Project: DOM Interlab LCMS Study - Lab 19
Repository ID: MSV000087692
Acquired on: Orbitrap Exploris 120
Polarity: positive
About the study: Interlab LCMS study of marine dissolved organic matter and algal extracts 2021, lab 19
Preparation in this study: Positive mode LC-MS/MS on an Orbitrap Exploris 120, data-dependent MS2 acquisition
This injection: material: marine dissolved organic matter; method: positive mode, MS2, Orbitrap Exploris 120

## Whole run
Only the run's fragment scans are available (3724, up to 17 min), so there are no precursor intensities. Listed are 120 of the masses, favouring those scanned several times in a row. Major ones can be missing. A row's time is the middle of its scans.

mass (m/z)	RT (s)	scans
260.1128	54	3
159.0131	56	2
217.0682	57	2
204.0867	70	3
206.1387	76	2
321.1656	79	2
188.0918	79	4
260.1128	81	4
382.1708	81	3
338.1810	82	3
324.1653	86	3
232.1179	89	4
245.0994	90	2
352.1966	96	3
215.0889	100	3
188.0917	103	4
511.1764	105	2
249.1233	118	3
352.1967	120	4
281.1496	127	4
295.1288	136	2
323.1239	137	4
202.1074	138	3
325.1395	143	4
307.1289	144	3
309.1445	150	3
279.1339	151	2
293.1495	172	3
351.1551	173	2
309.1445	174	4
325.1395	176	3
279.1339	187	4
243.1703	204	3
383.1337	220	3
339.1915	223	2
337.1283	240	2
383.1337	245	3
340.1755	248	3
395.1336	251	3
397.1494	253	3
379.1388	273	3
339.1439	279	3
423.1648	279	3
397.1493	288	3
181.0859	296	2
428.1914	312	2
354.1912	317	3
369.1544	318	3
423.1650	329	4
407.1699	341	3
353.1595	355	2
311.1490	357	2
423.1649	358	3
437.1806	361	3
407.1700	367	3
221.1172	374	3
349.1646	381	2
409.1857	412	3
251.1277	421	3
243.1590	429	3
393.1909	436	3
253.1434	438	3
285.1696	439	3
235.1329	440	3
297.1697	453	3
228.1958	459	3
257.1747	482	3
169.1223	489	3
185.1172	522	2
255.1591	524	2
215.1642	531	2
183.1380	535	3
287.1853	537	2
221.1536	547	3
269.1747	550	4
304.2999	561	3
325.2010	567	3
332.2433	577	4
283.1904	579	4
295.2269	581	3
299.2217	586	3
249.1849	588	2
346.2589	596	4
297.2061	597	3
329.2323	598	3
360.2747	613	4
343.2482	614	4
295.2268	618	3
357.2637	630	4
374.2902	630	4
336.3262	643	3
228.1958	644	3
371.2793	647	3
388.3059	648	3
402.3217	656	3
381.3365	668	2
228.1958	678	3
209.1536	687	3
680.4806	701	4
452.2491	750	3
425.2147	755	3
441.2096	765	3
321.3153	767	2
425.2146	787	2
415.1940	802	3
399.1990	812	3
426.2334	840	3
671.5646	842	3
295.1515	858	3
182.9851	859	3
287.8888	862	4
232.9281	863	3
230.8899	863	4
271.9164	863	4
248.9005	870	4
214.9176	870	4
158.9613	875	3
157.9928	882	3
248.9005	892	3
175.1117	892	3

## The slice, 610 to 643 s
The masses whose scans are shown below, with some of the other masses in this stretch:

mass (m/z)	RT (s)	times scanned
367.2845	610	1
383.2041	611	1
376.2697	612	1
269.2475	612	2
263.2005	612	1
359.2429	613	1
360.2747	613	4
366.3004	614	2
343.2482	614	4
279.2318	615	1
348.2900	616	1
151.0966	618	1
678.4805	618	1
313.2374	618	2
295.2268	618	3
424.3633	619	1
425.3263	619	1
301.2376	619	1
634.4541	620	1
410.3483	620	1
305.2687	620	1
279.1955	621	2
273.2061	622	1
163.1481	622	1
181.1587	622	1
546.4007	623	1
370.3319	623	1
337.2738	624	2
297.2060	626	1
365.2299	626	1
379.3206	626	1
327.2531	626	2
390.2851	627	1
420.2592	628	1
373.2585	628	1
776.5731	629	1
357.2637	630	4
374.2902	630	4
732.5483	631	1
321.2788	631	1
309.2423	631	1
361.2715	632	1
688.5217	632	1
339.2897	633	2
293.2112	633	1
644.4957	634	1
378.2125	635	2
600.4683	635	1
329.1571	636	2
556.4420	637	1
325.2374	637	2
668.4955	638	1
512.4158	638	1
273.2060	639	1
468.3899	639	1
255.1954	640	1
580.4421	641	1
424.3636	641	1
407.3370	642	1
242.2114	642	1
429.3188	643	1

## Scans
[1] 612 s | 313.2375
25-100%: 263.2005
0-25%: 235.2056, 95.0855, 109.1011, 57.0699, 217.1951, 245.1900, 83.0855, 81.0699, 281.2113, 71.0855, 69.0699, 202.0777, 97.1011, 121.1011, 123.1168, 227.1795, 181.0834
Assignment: Ion C18H33O4+, likely [M+H]+ of C18H32O4; structure open.
Fragment ions:
  281.2113 C17H29O3+ (CH4O lost)
  263.2005 C17H27O2+
  245.1900 C17H25O+
  235.2056 C16H27O+ (C2H6O3 lost)
  227.1795 C17H23+
  217.1951 C16H25+
  123.1168 C9H15+ (C9H18O4 lost)
  109.1011 C8H13+
  97.1011 C7H13+
  95.0855 C7H11+
  83.0855 C6H11+
  81.0699 C6H9+
  71.0855 C5H11+
  69.0699 C5H9+
  57.0699 C4H9+

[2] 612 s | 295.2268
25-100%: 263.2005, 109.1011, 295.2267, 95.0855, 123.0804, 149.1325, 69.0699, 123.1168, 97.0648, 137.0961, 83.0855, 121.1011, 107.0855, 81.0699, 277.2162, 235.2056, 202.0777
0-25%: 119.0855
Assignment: Appears at about the same time as scan 1, and the two masses fit one molecule, C18H32O4, as [M+H]+ there and [M+H-H2O]+ here. That would make the ion C18H31O3+.
Fragment ions:
  295.2267 C18H31O3+ precursor
  277.2162 C18H29O2+ (H2O lost)
  263.2005 C17H27O2+ (CH4O lost)
  235.2056 C16H27O+ (C2H4O2 lost)
  149.1325 C11H17+ (C7H14O3 lost)
  123.1168 C9H15+ (C9H16O3 lost)
  119.0855 C9H11+ (C9H20O3 lost)
  109.1011 C8H13+ (C10H18O3 lost)
  107.0855 C8H11+ (C10H20O3 lost)
  97.0648 C6H9O+ (C12H22O2 lost)
  95.0855 C7H11+
  83.0855 C6H11+
  81.0699 C6H9+
  69.0699 C5H9+

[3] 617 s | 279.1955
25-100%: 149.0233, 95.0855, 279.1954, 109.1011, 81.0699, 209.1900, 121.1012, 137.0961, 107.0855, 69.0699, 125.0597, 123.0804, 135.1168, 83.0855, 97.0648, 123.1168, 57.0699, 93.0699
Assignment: The ion is C17H27O3+.
Fragment ions:
  279.1954 C17H27O3+ precursor
  209.1900 C14H25O+ (C3H2O2 lost)
  135.1168 C10H15+ (C7H12O3 lost)
  125.0597 C7H9O2+ (C10H18O lost)
  123.1168 C9H15+ (C8H12O3 lost)
  109.1011 C8H13+ (C9H14O3 lost)
  107.0855 C8H11+ (C9H16O3 lost)
  97.0648 C6H9O+ (C11H18O2 lost)
  95.0855 C7H11+ (C10H16O3 lost)
  93.0699 C7H9+ (C10H18O3 lost)
  83.0855 C6H11+ (C11H16O3 lost)
  81.0699 C6H9+ (C11H18O3 lost)
  69.0699 C5H9+
  57.0699 C4H9+

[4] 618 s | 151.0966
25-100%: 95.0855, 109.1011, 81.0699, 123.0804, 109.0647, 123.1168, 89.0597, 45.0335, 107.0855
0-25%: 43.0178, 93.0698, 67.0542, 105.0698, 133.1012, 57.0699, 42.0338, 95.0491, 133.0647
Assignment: Ion C6H15O4+, likely [M+H]+ of C6H14O4; structure open.

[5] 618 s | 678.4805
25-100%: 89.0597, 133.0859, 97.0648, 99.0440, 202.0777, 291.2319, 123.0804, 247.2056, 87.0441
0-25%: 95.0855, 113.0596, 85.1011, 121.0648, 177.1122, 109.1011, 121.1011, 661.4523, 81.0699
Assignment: [M+NH4]+ of C35H64O11; a weak lead is CCCCCCCCCc1ccc(OCCOCCOCCOCCOCCOCCOCCOCCOCCOCCO)cc1 or something close to it.
Possible structures for C35H64O11 [M+NH4]+ (probability):
  CCCCCCCCCc1ccc(OCCOCCOCCOCCOCCOCCOCCOCCOCCOCCO)cc1: 10%
  CCCCCCCCCc1ccccc1OCCOCCOCCOCCOCCOCCOCCOCCOCCOCCO: 3%
  something else: 87%
Fragment ions:
  661.4523 C35H65O11+ (NH3 lost)
  291.2319 C19H31O2+
  247.2056 C17H27O+
  177.1122 C8H17O4+
  133.0859 C6H13O3+
  121.0648 C8H9O+
  113.0596 C6H9O2+
  109.1011 C8H13+
  99.0440 C5H7O2+
  97.0648 C6H9O+
  95.0855 C7H11+
  89.0597 C4H9O2+
  87.0441 C4H7O2+
  85.1011 C6H13+
  81.0699 C6H9+

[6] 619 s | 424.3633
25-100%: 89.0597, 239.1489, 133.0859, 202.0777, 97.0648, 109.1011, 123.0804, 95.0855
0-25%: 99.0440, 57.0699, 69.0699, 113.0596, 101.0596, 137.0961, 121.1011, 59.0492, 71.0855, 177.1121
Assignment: [M+NH4]+ of C22H46O6; a weak lead is Laureth-5, CCCCCCCCCCCCOCCOCCOCCOCCOCCO or something close to it.
Fragment ions:
  239.1489 C10H23O6+ (C12H27N lost)
  113.0596 C6H9O2+
  109.1011 C8H13+
  101.0596 C5H9O2+
  99.0440 C5H7O2+
  97.0648 C6H9O+
  95.0855 C7H11+
  71.0855 C5H11+
  69.0699 C5H9+
  59.0492 C3H7O+
  57.0699 C4H9+

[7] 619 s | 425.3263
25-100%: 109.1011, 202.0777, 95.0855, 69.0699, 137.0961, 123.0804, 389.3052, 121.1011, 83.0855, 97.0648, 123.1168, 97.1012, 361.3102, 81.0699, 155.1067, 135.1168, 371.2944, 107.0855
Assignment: Ion C25H45O5+, likely [M+H]+ of C25H44O5; structure open.
Fragment ions:
  389.3052 C25H41O3+ (2 H2O lost)
  371.2944 C25H39O2+ (3 H2O lost)
  361.3102 C24H41O2+ (CH2O2 + H2O lost)
  155.1067 C9H15O2+
  135.1168 C10H15+
  123.1168 C9H15+
  109.1011 C8H13+
  107.0855 C8H11+
  97.1012 C7H13+
  97.0648 C6H9O+
  95.0855 C7H11+
  83.0855 C6H11+
  81.0699 C6H9+
  69.0699 C5H9+

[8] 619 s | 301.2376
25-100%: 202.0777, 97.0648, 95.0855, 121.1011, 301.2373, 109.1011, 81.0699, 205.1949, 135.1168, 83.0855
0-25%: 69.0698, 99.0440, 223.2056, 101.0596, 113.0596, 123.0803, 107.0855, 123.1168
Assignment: Ion C17H33O4+, likely [M+H]+ of C17H32O4; structure open.
Fragment ions:
  301.2373 C17H33O4+ precursor
  223.2056 C15H27O+ (C2H6O3 lost)
  205.1949 C15H25+
  135.1168 C10H15+
  123.1168 C9H15+ (C8H18O4 lost)
  113.0596 C6H9O2+ (C11H24O2 lost)
  109.1011 C8H13+ (C9H20O4 lost)
  107.0855 C8H11+
  101.0596 C5H9O2+
  99.0440 C5H7O2+
  97.0648 C6H9O+
  95.0855 C7H11+
  83.0855 C6H11+
  81.0699 C6H9+
  69.0698 C5H9+

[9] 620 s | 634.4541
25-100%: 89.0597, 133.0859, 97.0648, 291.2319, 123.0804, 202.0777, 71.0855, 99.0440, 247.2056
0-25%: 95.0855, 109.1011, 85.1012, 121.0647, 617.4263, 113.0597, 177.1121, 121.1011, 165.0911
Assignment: Likely Nonoxynol-9, CCCCCCCCCc1ccc(OCCOCCOCCOCCOCCOCCOCCOCCOCCO)cc1 or a close isomer (C33H60O10, [M+NH4]+).
Possible structures for C33H60O10 [M+NH4]+ (probability):
  Nonoxynol-9, CCCCCCCCCc1ccc(OCCOCCOCCOCCOCCOCCOCCOCCOCCO)cc1: 25%
  something else: 75%
Fragment ions:
  617.4263 C33H61O10+ (NH3 lost)
  291.2319 C19H31O2+
  247.2056 C17H27O+
  177.1121 C8H17O4+
  165.0911 C10H13O2+
  133.0859 C6H13O3+
  121.0647 C8H9O+
  113.0597 C6H9O2+
  109.1011 C8H13+
  99.0440 C5H7O2+
  97.0648 C6H9O+
  95.0855 C7H11+
  89.0597 C4H9O2+
  85.1012 C6H13+
  71.0855 C5H11+

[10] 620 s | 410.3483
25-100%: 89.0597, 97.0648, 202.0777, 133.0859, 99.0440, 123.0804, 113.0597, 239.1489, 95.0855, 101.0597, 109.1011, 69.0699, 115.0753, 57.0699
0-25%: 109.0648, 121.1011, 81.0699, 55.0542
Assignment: Fragments with one fitting formula: 133.0859 C6H13O3+, 115.0753 C6H11O2+, 113.0597 C6H9O2+, 109.1011 C8H13+, 109.0648 C7H9O+, 101.0597 C5H9O2+, 99.0440 C5H7O2+, 97.0648 C6H9O+, 95.0855 C7H11+, 89.0597 C4H9O2+, 81.0699 C6H9+, 69.0699 C5H9+, 57.0699 C4H9+, 55.0542 C4H7+. Often a marker: 133.0859 (polyethylene glycol unit), 89.0597 (polyethylene glycol unit); isomers are possible.

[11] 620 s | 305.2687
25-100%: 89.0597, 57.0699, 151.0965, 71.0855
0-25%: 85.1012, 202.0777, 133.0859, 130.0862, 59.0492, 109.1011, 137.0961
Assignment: [M+H]+ of C17H36O4; a weak lead is 2-[2-(2-undecoxyethoxy)ethoxy]ethanol, CCCCCCCCCCCOCCOCCOCCO or something close to it. Class: Organooxygen compounds.
Fragment ions:
  151.0965 C6H15O4+ (C11H22 lost)
  109.1011 C8H13+
  85.1012 C6H13+
  71.0855 C5H11+
  59.0492 C3H7O+
  57.0699 C4H9+

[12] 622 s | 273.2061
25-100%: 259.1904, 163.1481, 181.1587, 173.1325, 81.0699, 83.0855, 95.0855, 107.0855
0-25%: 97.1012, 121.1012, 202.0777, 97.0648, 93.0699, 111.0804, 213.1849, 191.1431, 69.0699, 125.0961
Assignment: Ion C15H29O4+, likely [M+H]+ of C15H28O4; structure open. Class: Fatty Acyls.
Possible structures for C15H28O4 [M+H]+ (probability):
  Dimethyl brassylate, COC(=O)CCCCCCCCCCCC(=O)OC: 15%
  something else: 85%
Fragment ions:
  259.1904 C14H27O4+ (CH2 lost)
  213.1849 C13H25O2+ (C2H4O2 lost)
  191.1431 C13H19O+
  181.1587 C12H21O+ (C3H8O3 lost)
  173.1325 C13H17+
  163.1481 C12H19+
  125.0961 C8H13O+ (C7H16O3 lost)
  111.0804 C7H11O+ (C8H18O3 lost)
  107.0855 C8H11+
  97.1012 C7H13+ (C8H16O4 lost)
  97.0648 C6H9O+ (C9H20O3 lost)
  95.0855 C7H11+ (C8H18O4 lost)
  93.0699 C7H9+
  83.0855 C6H11+ (C9H18O4 lost)
  81.0699 C6H9+ (C9H20O4 lost)
  69.0699 C5H9+

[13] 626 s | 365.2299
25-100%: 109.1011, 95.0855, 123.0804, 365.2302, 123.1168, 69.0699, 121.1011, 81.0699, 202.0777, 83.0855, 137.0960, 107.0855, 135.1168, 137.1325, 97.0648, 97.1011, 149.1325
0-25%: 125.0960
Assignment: Ion formula probably C19H34NaO5+.
Fragment ions:
  365.2302 C19H34NaO5+ precursor
  149.1325 C11H17+
  137.1325 C10H17+
  135.1168 C10H15+
  125.0960 C8H13O+
  123.1168 C9H15+
  109.1011 C8H13+
  107.0855 C8H11+
  97.1011 C7H13+
  97.0648 C6H9O+
  95.0855 C7H11+
  83.0855 C6H11+
  81.0699 C6H9+
  69.0699 C5H9+

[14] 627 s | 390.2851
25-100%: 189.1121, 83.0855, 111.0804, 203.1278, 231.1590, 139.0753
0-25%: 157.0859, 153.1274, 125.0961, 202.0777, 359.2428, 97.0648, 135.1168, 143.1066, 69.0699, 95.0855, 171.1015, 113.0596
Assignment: Ion C20H40NO6+, likely [M+NH4]+ of C20H36O6; structure open.
Fragment ions:
  359.2428 C19H35O6+ (CH5N lost)
  231.1590 C12H23O4+ (C8H17NO2 lost)
  203.1278 C10H19O4+ (C10H21NO2 lost)
  189.1121 C9H17O4+
  171.1015 C9H15O3+
  157.0859 C8H13O3+
  153.1274 C10H17O+
  143.1066 C8H15O2+
  139.0753 C8H11O2+
  135.1168 C10H15+
  125.0961 C8H13O+
  113.0596 C6H9O2+
  111.0804 C7H11O+
  97.0648 C6H9O+
  95.0855 C7H11+
  83.0855 C6H11+
  69.0699 C5H9+

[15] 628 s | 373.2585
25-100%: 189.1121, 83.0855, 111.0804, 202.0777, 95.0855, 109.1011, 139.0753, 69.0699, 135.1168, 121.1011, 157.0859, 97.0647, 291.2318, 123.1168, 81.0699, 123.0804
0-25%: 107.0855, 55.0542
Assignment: Appears at about the same time as scan 14, and together they fit one molecule, C20H36O6, as [M+NH4]+ there and [M+H]+ here. That would make the ion C20H37O6+.
Fragment ions:
  291.2318 C19H31O2+
  189.1121 C9H17O4+ (C11H20O2 lost)
  157.0859 C8H13O3+
  139.0753 C8H11O2+
  135.1168 C10H15+
  123.1168 C9H15+
  111.0804 C7H11O+
  109.1011 C8H13+
  107.0855 C8H11+
  97.0647 C6H9O+
  95.0855 C7H11+
  83.0855 C6H11+
  81.0699 C6H9+
  69.0699 C5H9+
  55.0542 C4H7+

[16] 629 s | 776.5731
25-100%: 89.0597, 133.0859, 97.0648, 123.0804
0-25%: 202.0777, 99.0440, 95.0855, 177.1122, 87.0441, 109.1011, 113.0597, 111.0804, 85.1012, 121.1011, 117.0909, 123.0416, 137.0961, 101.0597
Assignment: Ion formula probably C38H82NO14+.
Possible structures for C38H78O14 [M+NH4]+ (probability):
  CCCCCCCCCCCCOCCOCCOCCOCCOCCOCCOCCOCCOCCOCCOCCOCCOCCO: 14%
  something else: 86%
Fragment ions:
  177.1122 C8H17O4+
  133.0859 C6H13O3+
  117.0909 C6H13O2+
  113.0597 C6H9O2+
  111.0804 C7H11O+
  109.1011 C8H13+
  101.0597 C5H9O2+
  99.0440 C5H7O2+
  97.0648 C6H9O+
  95.0855 C7H11+
  89.0597 C4H9O2+
  87.0441 C4H7O2+
  85.1012 C6H13+

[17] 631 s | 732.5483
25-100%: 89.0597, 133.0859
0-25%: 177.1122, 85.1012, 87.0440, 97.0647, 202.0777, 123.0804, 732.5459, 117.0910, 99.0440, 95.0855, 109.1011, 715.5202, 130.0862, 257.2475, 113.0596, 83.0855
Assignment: [M+NH4]+ of C36H74O13; a weak lead is CCCCCCCCCCCCOCCOCCOCCOCCOCCOCCOCCOCCOCCOCCOCCOCCO or something close to it. Class: Organooxygen compounds.
Fragment ions:
  732.5459 C36H78NO13+ precursor
  715.5202 C36H75O13+ (NH3 lost)
  257.2475 C16H33O2+
  177.1122 C8H17O4+
  133.0859 C6H13O3+
  117.0910 C6H13O2+
  113.0596 C6H9O2+
  109.1011 C8H13+
  99.0440 C5H7O2+
  97.0647 C6H9O+
  95.0855 C7H11+
  89.0597 C4H9O2+
  87.0440 C4H7O2+
  85.1012 C6H13+
  83.0855 C6H11+

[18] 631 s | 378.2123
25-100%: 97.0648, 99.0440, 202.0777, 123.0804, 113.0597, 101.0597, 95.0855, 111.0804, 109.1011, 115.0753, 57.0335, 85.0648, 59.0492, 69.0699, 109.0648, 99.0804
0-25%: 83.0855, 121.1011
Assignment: Ion C17H32NO8+, likely [M+NH4]+ of C17H28O8; structure open.
Possible structures for C17H28O8 [M+NH4]+ (probability):
  C(OCC(COCC1CO1)(COCC1CO1)COCC1CO1)C1CO1: 13%
  something else: 87%
Fragment ions:
  115.0753 C6H11O2+
  113.0597 C6H9O2+
  111.0804 C7H11O+
  109.1011 C8H13+
  109.0648 C7H9O+
  101.0597 C5H9O2+
  99.0804 C6H11O+
  99.0440 C5H7O2+
  97.0648 C6H9O+
  95.0855 C7H11+
  85.0648 C5H9O+
  83.0855 C6H11+
  69.0699 C5H9+
  59.0492 C3H7O+
  57.0335 C3H5O+

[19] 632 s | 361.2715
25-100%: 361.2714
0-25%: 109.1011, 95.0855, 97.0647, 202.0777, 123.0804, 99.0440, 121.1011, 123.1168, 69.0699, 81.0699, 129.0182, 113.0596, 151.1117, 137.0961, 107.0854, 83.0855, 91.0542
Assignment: Ion formula probably C21H38NaO3+. Another ion of the same compound would help confirm this.
Fragment ions:
  361.2714 C21H38NaO3+ precursor
  151.1117 C10H15O+
  123.1168 C9H15+
  113.0596 C6H9O2+
  109.1011 C8H13+
  107.0854 C8H11+
  99.0440 C5H7O2+
  97.0647 C6H9O+
  95.0855 C7H11+
  91.0542 C7H7+
  83.0855 C6H11+
  81.0699 C6H9+
  69.0699 C5H9+

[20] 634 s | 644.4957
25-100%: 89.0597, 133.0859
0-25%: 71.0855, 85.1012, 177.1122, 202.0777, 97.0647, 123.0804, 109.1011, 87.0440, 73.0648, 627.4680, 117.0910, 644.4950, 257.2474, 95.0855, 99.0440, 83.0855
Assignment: [M+NH4]+ of C32H66O11; a weak lead is CCCCCCCCCCCCOCCOCCOCCOCCOCCOCCOCCOCCOCCOCCO or something close to it. Class: Organooxygen compounds.
Fragment ions:
  644.4950 C32H70NO11+ precursor
  627.4680 C32H67O11+ (NH3 lost)
  257.2474 C16H33O2+
  177.1122 C8H17O4+
  133.0859 C6H13O3+
  117.0910 C6H13O2+
  109.1011 C8H13+
  99.0440 C5H7O2+
  97.0647 C6H9O+
  95.0855 C7H11+
  89.0597 C4H9O2+
  87.0440 C4H7O2+
  85.1012 C6H13+
  83.0855 C6H11+
  73.0648 C4H9O+
  71.0855 C5H11+

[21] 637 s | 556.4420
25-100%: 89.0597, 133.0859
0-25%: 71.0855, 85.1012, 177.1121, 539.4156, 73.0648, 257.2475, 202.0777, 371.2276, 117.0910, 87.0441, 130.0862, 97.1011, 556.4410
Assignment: [M+NH4]+ of C28H58O9; a weak lead is Octaethylene glycol monododecyl ether, CCCCCCCCCCCCOCCOCCOCCOCCOCCOCCOCCOCCO or something close to it. Class: Organooxygen compounds.
Fragment ions:
  556.4410 C28H62NO9+ precursor
  539.4156 C28H59O9+ (NH3 lost)
  371.2276 C16H35O9+ (C12H27N lost)
  257.2475 C16H33O2+
  177.1121 C8H17O4+
  133.0859 C6H13O3+
  117.0910 C6H13O2+
  97.1011 C7H13+
  89.0597 C4H9O2+
  87.0441 C4H7O2+
  85.1012 C6H13+
  73.0648 C4H9O+
  71.0855 C5H11+

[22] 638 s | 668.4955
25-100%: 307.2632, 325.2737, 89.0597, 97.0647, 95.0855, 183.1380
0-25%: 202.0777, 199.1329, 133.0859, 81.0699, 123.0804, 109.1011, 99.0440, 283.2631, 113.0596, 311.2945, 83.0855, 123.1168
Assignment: Ion C34H70NO11+, likely [M+NH4]+ of C34H66O11; structure open.
Possible structures for C34H66O11 [M+NH4]+ (probability):
  CCCCCCC(O)CC=CCCCCCCCC(=O)OCCOCCOCCOCCOCCOCCOCCOCCO (in silico): 13%
  something else: 87%
Fragment ions:
  325.2737 C20H37O3+
  311.2945 C20H39O2+
  307.2632 C20H35O2+
  283.2631 C18H35O2+
  199.1329 C11H19O3+
  183.1380 C11H19O2+
  133.0859 C6H13O3+
  123.1168 C9H15+
  113.0596 C6H9O2+
  109.1011 C8H13+
  99.0440 C5H7O2+
  97.0647 C6H9O+
  95.0855 C7H11+
  89.0597 C4H9O2+
  83.0855 C6H11+
  81.0699 C6H9+

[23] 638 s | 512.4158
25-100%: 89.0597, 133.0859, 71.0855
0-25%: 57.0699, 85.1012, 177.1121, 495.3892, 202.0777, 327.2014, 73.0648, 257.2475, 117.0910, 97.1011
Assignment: [M+NH4]+ of C26H54O8; a weak lead is Dodecylheptaglycol, CCCCCCCCCCCCOCCOCCOCCOCCOCCOCCOCCO or something close to it. Class: Organooxygen compounds.
Fragment ions:
  495.3892 C26H55O8+ (NH3 lost)
  327.2014 C14H31O8+ (C12H27N lost)
  257.2475 C16H33O2+
  177.1121 C8H17O4+
  133.0859 C6H13O3+
  117.0910 C6H13O2+
  97.1011 C7H13+
  89.0597 C4H9O2+
  85.1012 C6H13+
  73.0648 C4H9O+
  71.0855 C5H11+
  57.0699 C4H9+

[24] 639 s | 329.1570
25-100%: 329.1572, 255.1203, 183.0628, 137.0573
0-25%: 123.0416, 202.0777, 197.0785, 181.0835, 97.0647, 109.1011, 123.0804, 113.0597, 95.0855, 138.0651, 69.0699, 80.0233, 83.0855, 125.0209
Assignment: Ion C14H26NaO7+, likely [M+Na]+ of C14H26O7; structure open.
Fragment ions:
  329.1572 C14H26NaO7+ precursor
  255.1203 C11H20NaO5+ (C3H6O2 lost)
  197.0785 C8H14NaO4+ (C6H12O3 lost)
  183.0628 C7H12NaO4+ (C7H14O3 lost)
  181.0835 C8H14NaO3+ (C6H12O4 lost)
  137.0573 C6H10NaO2+ (C8H16O5 lost)
  125.0209 C4H6NaO3+
  123.0416 C5H8NaO2+
  113.0597 C6H9O2+
  109.1011 C8H13+
  97.0647 C6H9O+
  95.0855 C7H11+
  83.0855 C6H11+
  69.0699 C5H9+

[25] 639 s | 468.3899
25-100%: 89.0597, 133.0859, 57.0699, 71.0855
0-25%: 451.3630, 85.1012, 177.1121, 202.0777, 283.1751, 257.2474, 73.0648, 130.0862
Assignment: [M+NH4]+ of C24H50O7; a weak lead is Hexaethylene glycol monododecyl ether, CCCCCCCCCCCCOCCOCCOCCOCCOCCOCCO or something close to it. Class: Organooxygen compounds.
Fragment ions:
  451.3630 C24H51O7+ (NH3 lost)
  283.1751 C12H27O7+ (C12H27N lost)
  257.2474 C16H33O2+
  85.1012 C6H13+
  73.0648 C4H9O+
  71.0855 C5H11+
  57.0699 C4H9+

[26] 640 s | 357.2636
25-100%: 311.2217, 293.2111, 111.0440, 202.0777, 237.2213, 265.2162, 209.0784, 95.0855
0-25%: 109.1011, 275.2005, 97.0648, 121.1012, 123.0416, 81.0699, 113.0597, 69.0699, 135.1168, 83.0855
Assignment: Ion C20H37O5+, likely [M+H]+ of C20H36O5; structure open.
Fragment ions:
  311.2217 C18H31O4+ (C2H6O lost)
  293.2111 C18H29O3+
  275.2005 C18H27O2+
  265.2162 C17H29O2+ (C3H8O3 lost)
  237.2213 C16H29O+ (C4H8O4 lost)
  135.1168 C10H15+
  113.0597 C6H9O2+
  111.0440 C6H7O2+
  109.1011 C8H13+
  97.0648 C6H9O+
  95.0855 C7H11+
  83.0855 C6H11+
  81.0699 C6H9+
  69.0699 C5H9+

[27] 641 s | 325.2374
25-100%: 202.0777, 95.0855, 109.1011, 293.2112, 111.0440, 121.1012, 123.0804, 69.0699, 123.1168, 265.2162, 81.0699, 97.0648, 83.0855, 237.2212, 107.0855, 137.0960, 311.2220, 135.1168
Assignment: Ion C19H33O4+, likely [M+H]+ of C19H32O4; structure open.
Fragment ions:
  311.2220 C18H31O4+ (CH2 lost)
  293.2112 C18H29O3+ (CH4O lost)
  265.2162 C17H29O2+ (C2H4O2 lost)
  237.2212 C16H29O+ (C3H4O3 lost)
  135.1168 C10H15+ (C9H18O4 lost)
  123.1168 C9H15+
  111.0440 C6H7O2+
  109.1011 C8H13+
  107.0855 C8H11+
  97.0648 C6H9O+
  95.0855 C7H11+
  83.0855 C6H11+
  81.0699 C6H9+
  69.0699 C5H9+

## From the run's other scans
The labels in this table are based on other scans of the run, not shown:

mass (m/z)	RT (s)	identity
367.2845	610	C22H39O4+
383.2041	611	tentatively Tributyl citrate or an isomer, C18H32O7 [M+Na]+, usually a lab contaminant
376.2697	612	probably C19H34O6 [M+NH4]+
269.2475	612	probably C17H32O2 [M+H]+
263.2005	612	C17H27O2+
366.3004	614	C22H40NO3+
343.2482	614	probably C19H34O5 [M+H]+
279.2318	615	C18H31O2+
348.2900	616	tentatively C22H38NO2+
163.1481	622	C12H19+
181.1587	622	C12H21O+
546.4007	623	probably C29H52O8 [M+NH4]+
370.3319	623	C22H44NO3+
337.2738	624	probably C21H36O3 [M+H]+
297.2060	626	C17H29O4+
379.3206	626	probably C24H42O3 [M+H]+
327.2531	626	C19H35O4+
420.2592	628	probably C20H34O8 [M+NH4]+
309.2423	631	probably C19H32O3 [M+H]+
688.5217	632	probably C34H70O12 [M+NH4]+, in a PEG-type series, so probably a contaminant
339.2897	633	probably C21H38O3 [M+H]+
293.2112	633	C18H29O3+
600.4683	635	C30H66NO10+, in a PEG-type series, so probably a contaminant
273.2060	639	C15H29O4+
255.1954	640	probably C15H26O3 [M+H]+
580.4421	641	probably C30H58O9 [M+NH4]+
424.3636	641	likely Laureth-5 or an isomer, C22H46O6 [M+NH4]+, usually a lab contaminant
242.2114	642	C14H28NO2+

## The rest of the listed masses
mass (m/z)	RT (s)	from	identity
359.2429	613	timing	probably [M+H]+ of the molecule that gives 376.2697 (C19H34O6)
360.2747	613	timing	probably [M+NH4]+ of the molecule that gives 343.2482 (C19H34O5)
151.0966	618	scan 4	probably C6H14O4 [M+H]+
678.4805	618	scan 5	tentatively CCCCCCCCCc1ccc(OCCOCCOCCOCCOCCOCCOCCOCCOCCOCCO)cc1 or an isomer, C35H64O11 [M+NH4]+, usually a lab contaminant
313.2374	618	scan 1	probably C18H32O4 [M+H]+
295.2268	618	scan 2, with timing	probably [M+H-H2O]+ of the molecule that gives 313.2374 (C18H32O4)
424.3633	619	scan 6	tentatively Laureth-5 or an isomer, C22H46O6 [M+NH4]+, usually a lab contaminant
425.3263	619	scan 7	probably C25H44O5 [M+H]+
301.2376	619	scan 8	probably C17H32O4 [M+H]+
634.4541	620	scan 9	likely Nonoxynol-9 or an isomer, C33H60O10 [M+NH4]+, usually a lab contaminant
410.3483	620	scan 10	unknown
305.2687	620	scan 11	tentatively 2-[2-(2-undecoxyethoxy)ethoxy]ethanol or an isomer, C17H36O4 [M+H]+, usually a lab contaminant
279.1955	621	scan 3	C17H27O3+
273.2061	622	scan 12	probably C15H28O4 [M+H]+
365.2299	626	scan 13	tentatively C19H34NaO5+
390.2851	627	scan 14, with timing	probably [M+NH4]+ of the molecule that gives 373.2585 (C20H36O6)
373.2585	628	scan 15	probably C20H36O6 [M+H]+
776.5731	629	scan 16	tentatively C38H82NO14+, in a PEG-type series, so probably a contaminant
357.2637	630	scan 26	probably C20H36O5 [M+H]+
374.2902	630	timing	probably [M+NH4]+ of the molecule that gives 357.2637 (C20H36O5)
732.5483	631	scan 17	tentatively CCCCCCCCCCCCOCCOCCOCCOCCOCCOCCOCCOCCOCCOCCOCCOCCO or an isomer, C36H74O13 [M+NH4]+, usually a lab contaminant
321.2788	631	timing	probably [M+H-H2O]+ of the molecule that gives 339.2897 (C21H38O3)
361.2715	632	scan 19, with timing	probably [M+Na]+ of the molecule that gives 339.2897 (C21H38O3)
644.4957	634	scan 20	tentatively CCCCCCCCCCCCOCCOCCOCCOCCOCCOCCOCCOCCOCCOCCO or an isomer, C32H66O11 [M+NH4]+, usually a lab contaminant
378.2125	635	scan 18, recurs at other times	probably C17H28O8 [M+NH4]+ (perhaps background, or a peak's tail)
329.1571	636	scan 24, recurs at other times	probably C14H26O7 [M+Na]+ (perhaps background, or a peak's tail)
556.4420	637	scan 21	tentatively Octaethylene glycol monododecyl ether or an isomer, C28H58O9 [M+NH4]+, usually a lab contaminant
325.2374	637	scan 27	probably C19H32O4 [M+H]+
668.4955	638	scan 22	probably C34H66O11 [M+NH4]+
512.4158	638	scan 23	tentatively Dodecylheptaglycol or an isomer, C26H54O8 [M+NH4]+, usually a lab contaminant
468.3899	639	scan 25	tentatively Hexaethylene glycol monododecyl ether or an isomer, C24H50O7 [M+NH4]+, usually a lab contaminant
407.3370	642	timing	probably [M+H]+ of the molecule that gives 424.3636 (likely Laureth-5 or an isomer), usually a lab contaminant
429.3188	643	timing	probably [M+Na]+ of the molecule that gives 424.3636 (likely Laureth-5 or an isomer), usually a lab contaminant

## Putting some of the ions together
- At 612 s, 2 masses probably come from one molecule, C19H34O6: 376.2697 [M+NH4]+ and 359.2429 [M+H]+.
- At 614 s, 2 masses probably come from one molecule, C19H34O5: 343.2482 [M+H]+ and 360.2747 [M+NH4]+.
- At 618 s, 2 masses probably come from one molecule, C18H32O4: 313.2374 [M+H]+ and 295.2268 [M+H-H2O]+.
- At 628 s, 2 masses probably come from one molecule, C20H36O6: 373.2585 [M+H]+ and 390.2851 [M+NH4]+.
- At 630 s, 2 masses probably come from one molecule, C20H36O5: 357.2637 [M+H]+ and 374.2902 [M+NH4]+.
- At 633 s, 3 masses probably come from one molecule, C21H38O3: 339.2897 [M+H]+, 361.2715 [M+Na]+ and 321.2788 [M+H-H2O]+.
- At 641 s, 3 masses probably come from one molecule, likely Laureth-5 or an isomer (C22H46O6), usually a lab contaminant: 424.3636 [M+NH4]+, 407.3370 [M+H]+ and 429.3188 [M+Na]+.